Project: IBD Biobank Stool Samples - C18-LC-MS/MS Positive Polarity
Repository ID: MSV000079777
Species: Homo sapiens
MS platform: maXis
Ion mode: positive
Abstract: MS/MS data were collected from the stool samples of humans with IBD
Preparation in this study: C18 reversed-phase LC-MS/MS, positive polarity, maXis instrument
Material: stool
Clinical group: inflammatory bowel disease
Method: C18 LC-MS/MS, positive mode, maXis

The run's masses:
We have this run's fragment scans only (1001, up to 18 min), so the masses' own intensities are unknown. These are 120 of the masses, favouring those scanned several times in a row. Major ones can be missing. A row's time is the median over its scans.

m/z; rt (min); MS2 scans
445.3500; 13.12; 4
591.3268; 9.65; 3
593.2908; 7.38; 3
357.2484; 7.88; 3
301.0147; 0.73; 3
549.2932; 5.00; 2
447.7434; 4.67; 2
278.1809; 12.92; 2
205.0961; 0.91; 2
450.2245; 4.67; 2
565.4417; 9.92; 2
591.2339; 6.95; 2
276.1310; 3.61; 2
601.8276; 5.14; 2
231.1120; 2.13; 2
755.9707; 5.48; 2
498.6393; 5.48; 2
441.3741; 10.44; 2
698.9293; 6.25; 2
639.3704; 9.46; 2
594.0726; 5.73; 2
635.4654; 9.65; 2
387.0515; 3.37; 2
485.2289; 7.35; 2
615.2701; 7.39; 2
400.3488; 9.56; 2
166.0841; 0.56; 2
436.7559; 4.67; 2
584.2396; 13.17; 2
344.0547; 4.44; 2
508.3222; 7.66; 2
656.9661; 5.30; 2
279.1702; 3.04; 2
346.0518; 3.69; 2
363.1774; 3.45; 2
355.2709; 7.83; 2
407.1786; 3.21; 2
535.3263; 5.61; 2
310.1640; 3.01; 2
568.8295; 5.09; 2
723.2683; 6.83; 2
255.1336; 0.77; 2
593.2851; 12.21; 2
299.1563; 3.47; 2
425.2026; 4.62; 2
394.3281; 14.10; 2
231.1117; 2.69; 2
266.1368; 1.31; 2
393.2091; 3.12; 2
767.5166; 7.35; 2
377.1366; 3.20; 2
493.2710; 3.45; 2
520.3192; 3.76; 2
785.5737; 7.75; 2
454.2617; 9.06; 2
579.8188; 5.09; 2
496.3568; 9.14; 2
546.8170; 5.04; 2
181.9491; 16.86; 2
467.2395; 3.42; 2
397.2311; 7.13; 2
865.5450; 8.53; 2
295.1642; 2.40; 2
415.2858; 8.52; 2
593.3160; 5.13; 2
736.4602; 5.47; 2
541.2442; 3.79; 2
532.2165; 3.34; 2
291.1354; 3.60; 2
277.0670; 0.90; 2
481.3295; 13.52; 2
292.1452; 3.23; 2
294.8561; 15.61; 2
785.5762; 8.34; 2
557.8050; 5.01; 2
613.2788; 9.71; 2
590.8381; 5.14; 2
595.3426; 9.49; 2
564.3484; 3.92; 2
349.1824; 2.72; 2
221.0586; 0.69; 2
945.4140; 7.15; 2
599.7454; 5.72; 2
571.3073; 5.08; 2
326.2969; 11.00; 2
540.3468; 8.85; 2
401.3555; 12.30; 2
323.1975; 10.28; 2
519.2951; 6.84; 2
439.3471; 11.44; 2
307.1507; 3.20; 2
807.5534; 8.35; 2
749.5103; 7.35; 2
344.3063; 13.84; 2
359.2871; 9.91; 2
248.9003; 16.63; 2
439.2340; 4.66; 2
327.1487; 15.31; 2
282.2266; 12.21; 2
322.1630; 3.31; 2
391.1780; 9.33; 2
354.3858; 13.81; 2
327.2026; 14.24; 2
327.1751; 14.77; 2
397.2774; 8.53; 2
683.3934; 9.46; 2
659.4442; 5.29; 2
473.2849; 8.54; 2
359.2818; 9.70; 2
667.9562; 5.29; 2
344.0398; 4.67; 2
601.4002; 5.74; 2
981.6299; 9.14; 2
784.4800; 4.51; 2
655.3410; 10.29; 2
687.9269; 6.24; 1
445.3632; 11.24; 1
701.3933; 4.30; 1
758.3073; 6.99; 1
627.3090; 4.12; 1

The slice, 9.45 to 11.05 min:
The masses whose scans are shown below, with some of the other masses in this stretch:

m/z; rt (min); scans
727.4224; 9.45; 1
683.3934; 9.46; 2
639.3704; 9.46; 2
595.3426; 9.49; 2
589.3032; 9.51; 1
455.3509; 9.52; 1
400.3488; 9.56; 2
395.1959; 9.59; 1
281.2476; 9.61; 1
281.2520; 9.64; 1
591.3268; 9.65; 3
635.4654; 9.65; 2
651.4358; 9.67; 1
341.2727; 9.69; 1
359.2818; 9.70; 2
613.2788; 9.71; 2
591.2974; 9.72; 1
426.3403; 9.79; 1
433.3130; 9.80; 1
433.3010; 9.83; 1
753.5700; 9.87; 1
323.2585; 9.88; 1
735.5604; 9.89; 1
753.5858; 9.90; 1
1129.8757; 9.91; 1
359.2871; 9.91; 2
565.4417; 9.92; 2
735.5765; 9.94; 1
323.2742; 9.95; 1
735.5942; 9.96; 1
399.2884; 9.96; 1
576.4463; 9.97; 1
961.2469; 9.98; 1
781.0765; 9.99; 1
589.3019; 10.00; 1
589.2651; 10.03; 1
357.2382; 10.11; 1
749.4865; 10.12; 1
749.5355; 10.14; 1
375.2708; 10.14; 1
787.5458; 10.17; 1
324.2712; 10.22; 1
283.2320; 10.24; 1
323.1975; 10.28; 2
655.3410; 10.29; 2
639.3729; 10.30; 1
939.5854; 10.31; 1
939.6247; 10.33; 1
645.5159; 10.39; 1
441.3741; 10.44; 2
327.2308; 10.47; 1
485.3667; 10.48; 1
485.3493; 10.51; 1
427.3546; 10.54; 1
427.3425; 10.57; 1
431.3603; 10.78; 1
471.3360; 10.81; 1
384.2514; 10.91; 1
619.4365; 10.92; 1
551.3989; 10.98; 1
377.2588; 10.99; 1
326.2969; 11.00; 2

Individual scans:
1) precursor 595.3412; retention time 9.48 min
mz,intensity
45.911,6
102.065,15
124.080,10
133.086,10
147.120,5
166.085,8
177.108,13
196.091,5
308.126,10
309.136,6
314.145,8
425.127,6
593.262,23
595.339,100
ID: Fragments with one fitting formula: 102.065 C3H8N3O+. No formula scored well. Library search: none.

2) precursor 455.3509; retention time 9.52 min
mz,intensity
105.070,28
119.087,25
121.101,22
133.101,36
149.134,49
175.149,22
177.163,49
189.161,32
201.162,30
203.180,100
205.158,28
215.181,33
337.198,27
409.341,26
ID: Composition C30H47O3+; not identified further. Much of the strong signal is not assigned to this ion.

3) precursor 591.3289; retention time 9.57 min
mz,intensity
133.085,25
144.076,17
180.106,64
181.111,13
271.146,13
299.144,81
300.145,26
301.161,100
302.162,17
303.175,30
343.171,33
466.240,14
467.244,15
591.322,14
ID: Fragments with one fitting formula: 144.076 C5H10N3O2+. No formula scored well. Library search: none.

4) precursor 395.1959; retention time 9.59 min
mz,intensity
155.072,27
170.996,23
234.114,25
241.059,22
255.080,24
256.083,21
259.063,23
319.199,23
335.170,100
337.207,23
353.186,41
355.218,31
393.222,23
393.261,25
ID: Precursor loses C2H2O to 353.186. Likely formula C23H26N2O4 ([M+H]+, ion C23H27N2O4+). Much of the strong signal is not assigned to this ion.

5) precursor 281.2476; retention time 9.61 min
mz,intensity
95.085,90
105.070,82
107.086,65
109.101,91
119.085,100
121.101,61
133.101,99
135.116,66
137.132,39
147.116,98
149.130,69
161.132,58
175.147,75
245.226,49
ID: Composition C18H33O2+; not identified further.

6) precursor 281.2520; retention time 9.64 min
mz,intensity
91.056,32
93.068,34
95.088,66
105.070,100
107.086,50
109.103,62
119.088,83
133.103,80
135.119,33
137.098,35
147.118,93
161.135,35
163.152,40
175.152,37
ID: No formula scored well. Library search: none.

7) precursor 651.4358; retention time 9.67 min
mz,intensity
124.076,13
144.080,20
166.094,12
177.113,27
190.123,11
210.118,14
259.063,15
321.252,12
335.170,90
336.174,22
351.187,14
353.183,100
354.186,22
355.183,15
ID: Fragments with one fitting formula: 144.080 C10H10N+, 124.076 C7H10NO+. No formula scored well. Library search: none.

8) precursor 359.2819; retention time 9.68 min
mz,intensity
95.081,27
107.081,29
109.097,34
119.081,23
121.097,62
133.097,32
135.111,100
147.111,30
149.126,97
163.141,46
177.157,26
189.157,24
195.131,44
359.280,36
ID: Fragments with one fitting formula: 107.081 C3H11N2O2+. No formula scored well. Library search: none.

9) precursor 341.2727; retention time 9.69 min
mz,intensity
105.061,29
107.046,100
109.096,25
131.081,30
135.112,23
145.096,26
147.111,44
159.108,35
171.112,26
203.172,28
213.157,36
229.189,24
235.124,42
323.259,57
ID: Fragments with one fitting formula: 135.112 C5H15N2O2+. No formula scored well. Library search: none.

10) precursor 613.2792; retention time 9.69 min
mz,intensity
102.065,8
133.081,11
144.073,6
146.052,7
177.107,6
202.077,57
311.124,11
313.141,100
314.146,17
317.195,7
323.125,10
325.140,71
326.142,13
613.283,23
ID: Fragments with one fitting formula: 102.065 C3H8N3O+. No formula scored well. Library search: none.

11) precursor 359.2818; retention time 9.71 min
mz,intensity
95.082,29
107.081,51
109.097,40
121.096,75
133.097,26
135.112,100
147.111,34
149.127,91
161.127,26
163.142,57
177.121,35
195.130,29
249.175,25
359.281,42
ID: Fragments with one fitting formula: 135.112 C5H15N2O2+, 121.096 C4H13N2O2+. No formula scored well. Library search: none.

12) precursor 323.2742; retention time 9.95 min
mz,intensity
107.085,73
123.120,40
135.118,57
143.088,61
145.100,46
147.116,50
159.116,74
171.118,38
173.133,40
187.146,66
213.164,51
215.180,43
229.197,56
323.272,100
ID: Composition C24H35+; not identified further.

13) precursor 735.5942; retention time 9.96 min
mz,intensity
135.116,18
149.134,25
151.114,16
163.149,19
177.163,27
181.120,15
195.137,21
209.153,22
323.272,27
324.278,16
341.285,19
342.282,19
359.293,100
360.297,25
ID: [M+H]+ of C48H78O5; a weak lead is CC(CCC(=O)OC1CCC2(C)C(CCC3C2CCC2(C)C(C(C)CCC(=O)O)CCC32)C1)C1CCC2C3CCC4CC(O)CCC4(C)C3CCC12C or something close to it.
Chance of each structure for C48H78O5 [M+H]+:
CC(CCC(=O)OC1CCC2(C)C(CCC3C2CCC2(C)C(C(C)CCC(=O)O)CCC32)C1)C1CCC2C3CCC4CC(O)CCC4(C)C3CCC12C: 0.24
CC(CCC(=O)OC(=O)CCC(C)C1CCC2C3CCC4CC(O)CCC4(C)C3CCC12C)C1CCC2C3CCC4CC(O)CCC4(C)C3CCC12C: 0.04
none of these: 0.72

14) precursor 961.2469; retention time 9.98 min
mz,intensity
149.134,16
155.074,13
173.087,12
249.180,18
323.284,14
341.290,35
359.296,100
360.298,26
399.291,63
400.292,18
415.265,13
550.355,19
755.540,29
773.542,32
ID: No formula scored well. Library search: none.

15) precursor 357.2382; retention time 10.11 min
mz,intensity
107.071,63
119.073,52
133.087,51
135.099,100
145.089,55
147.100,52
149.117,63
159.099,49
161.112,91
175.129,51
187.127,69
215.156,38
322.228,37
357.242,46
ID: Fragments with one fitting formula: 149.117 C7H17O3+. No formula scored well. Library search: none.

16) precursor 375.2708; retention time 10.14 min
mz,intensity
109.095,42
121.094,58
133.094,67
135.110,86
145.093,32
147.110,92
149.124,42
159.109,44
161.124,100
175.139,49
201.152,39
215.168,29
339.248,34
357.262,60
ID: Precursor loses 2 H2O to 339.248. No formula scored well. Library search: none.

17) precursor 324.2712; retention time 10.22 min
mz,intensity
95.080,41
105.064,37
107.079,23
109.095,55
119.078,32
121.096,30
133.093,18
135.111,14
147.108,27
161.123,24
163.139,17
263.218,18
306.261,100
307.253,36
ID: Precursor loses H2O to 306.261. Fragments with one fitting formula: 121.096 C4H13N2O2+. No formula scored well. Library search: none.

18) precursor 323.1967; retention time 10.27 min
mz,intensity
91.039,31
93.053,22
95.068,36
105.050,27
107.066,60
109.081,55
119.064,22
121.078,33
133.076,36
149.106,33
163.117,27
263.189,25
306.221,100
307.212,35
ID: Fragments with one fitting formula: 91.039 C3H7O3+. No formula scored well. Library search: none.

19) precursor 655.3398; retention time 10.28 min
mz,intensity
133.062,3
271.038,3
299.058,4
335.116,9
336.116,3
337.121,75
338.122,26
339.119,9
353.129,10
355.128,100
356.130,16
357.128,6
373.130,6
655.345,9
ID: Ranked ion formulas (unconfirmed): C32H51N2O12+, score 0.46. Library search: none.

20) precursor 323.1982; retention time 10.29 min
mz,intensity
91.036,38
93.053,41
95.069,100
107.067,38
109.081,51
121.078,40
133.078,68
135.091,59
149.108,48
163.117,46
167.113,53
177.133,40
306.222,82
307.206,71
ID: Fragments with one fitting formula: 135.091 C8H11N2+. No formula scored well. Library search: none.

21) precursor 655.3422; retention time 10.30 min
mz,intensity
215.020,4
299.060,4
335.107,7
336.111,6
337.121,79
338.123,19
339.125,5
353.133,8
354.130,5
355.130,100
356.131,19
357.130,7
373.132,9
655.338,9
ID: Ranked ion formulas (unconfirmed): C32H51N2O12+, score 0.29. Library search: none.

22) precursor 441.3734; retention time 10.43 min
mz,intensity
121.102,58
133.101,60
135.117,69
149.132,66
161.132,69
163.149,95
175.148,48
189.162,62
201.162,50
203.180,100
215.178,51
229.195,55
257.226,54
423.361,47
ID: Level 2: Soyaspongenol C | C30H48O2 | [M+H]+ | C1CC2(C)C(CCC3(C)C2CC=C2C4CC(C)(C)C=CC4(C)CCC23C)C(C)(CO)C1O. (Lipids and lipid-like molecules > Prenol lipids)

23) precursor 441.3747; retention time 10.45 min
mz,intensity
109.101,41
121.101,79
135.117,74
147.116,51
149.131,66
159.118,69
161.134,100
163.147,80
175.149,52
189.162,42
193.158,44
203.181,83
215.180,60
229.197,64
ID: Composition C30H49O2+; not identified further.

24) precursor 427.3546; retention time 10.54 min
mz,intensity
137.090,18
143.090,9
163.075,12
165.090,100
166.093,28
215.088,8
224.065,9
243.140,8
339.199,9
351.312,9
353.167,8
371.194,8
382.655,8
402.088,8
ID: Tentative composition C29H47O2+. This spectrum alone may not be enough to confirm it.

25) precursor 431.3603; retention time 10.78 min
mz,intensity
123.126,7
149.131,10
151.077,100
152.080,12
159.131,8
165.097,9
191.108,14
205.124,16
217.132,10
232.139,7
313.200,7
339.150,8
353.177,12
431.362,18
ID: No formula scored well. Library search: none.

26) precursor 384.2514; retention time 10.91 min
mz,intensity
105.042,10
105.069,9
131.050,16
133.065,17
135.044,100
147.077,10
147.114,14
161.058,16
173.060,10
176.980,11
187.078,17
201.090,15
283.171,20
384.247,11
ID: Composition C24H34NO3+; not identified further. Likely class: Benzodioxoles.

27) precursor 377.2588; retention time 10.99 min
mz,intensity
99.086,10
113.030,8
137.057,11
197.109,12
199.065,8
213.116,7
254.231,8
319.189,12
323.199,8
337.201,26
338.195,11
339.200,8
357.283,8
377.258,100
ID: No formula scored well. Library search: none.

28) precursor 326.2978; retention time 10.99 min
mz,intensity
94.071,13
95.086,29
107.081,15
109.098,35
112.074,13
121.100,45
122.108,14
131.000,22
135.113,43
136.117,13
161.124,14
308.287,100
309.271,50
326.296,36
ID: Precursor loses NH3 to 309.271, H2O to 308.287. Fragments with one fitting formula: 95.086 C7H11+. No formula scored well. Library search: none.

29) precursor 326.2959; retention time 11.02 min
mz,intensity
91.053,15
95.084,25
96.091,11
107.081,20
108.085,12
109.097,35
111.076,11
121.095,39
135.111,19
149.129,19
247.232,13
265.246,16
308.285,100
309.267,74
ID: Precursor loses NH3 to 309.267, H2O to 308.285. Fragments with one fitting formula: 107.081 C3H11N2O2+. No formula scored well. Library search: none.

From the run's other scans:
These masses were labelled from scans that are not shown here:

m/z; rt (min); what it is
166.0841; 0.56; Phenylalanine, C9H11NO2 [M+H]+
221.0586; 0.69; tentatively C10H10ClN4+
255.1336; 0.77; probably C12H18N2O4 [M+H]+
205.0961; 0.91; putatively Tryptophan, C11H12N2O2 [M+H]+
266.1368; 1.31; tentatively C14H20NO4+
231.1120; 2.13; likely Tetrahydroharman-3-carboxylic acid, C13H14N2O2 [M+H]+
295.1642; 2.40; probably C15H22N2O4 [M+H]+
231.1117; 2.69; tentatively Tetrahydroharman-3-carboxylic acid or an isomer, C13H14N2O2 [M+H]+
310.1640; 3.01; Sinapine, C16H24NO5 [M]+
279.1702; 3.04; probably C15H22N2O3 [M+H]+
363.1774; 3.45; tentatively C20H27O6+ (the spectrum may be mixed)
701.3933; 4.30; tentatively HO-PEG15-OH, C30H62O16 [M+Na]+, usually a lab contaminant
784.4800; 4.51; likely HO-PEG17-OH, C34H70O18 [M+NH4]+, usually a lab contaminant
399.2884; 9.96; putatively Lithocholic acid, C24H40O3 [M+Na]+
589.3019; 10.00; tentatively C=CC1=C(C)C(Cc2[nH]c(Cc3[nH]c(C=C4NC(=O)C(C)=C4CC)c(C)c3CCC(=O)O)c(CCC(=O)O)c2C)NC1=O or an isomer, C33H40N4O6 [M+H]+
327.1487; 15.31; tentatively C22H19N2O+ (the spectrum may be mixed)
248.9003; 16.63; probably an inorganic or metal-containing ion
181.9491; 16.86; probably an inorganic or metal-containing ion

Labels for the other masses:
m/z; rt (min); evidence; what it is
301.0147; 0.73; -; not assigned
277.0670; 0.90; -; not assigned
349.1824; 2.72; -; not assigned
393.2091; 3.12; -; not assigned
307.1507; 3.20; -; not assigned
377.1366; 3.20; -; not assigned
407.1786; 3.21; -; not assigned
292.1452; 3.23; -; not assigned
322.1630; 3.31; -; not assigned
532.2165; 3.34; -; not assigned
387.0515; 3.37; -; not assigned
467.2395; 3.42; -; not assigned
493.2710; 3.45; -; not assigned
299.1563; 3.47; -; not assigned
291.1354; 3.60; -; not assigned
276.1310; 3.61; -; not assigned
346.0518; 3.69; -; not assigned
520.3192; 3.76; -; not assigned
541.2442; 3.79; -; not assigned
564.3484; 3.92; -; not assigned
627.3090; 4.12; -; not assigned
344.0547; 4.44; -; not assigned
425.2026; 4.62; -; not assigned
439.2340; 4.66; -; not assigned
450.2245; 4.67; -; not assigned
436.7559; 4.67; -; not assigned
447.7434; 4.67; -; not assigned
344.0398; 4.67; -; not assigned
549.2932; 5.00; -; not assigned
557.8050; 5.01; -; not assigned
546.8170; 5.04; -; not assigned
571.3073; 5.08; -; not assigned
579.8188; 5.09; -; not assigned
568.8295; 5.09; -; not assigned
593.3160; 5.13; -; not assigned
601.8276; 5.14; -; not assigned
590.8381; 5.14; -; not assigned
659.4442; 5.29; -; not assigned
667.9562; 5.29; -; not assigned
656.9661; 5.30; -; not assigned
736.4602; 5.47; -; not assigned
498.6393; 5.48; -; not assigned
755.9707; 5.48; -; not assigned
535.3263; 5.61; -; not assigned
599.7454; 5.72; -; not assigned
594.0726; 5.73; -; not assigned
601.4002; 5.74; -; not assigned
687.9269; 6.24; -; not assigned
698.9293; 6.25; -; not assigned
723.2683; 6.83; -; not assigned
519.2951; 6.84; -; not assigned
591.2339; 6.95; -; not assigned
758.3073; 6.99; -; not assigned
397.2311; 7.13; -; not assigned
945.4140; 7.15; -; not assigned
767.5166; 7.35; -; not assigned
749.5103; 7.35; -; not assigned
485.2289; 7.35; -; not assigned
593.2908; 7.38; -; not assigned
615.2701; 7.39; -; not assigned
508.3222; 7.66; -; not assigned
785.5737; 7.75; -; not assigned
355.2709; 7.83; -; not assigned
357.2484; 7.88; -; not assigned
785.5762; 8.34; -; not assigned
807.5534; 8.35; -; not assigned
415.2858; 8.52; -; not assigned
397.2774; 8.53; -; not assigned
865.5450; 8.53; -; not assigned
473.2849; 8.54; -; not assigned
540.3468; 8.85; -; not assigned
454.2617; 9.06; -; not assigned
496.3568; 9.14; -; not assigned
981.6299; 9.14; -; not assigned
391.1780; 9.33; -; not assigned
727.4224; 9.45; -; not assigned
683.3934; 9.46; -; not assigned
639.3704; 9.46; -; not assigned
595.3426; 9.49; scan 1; not assigned
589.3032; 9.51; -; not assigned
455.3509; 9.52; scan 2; probably C30H47O3+ (the spectrum may be mixed)
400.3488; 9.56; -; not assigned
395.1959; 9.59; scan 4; probably C23H26N2O4 [M+H]+ (the spectrum may be mixed)
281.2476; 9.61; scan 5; C18H33O2+
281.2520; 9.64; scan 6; not assigned
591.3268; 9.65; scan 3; not assigned
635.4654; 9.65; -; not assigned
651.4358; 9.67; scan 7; not assigned
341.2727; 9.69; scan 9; not assigned
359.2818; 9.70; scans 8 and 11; not assigned
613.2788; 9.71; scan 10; not assigned
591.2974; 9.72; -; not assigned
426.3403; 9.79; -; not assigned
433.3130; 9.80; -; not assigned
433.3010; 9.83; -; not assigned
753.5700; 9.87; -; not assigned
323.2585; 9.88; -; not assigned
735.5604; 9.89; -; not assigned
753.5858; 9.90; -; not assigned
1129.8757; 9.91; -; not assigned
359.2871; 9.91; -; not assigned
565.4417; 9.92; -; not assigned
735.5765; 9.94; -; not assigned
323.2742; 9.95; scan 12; probably C24H35+
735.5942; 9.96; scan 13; tentatively CC(CCC(=O)OC1CCC2(C)C(CCC3C2CCC2(C)C(C(C)CCC(=O)O)CCC32)C1)C1CCC2C3CCC4CC(O)CCC4(C)C3CCC12C or an isomer, C48H78O5 [M+H]+
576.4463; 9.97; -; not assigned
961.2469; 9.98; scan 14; not assigned
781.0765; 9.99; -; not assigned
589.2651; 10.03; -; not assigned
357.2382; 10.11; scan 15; not assigned
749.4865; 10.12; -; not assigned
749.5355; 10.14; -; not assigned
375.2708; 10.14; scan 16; not assigned
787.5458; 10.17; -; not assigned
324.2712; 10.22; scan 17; not assigned
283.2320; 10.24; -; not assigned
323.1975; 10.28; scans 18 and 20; not assigned
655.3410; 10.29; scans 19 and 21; not assigned
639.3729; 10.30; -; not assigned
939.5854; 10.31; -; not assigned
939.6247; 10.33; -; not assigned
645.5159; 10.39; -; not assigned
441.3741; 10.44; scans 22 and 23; putatively Soyaspongenol C, C30H48O2 [M+H]+
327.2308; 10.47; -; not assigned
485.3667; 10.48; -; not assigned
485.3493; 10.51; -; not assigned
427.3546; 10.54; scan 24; tentatively C29H47O2+
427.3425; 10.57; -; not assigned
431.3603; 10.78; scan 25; not assigned
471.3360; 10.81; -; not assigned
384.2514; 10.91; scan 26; C24H34NO3+
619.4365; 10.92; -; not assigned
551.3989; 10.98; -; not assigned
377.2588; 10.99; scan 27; not assigned
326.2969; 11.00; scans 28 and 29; not assigned
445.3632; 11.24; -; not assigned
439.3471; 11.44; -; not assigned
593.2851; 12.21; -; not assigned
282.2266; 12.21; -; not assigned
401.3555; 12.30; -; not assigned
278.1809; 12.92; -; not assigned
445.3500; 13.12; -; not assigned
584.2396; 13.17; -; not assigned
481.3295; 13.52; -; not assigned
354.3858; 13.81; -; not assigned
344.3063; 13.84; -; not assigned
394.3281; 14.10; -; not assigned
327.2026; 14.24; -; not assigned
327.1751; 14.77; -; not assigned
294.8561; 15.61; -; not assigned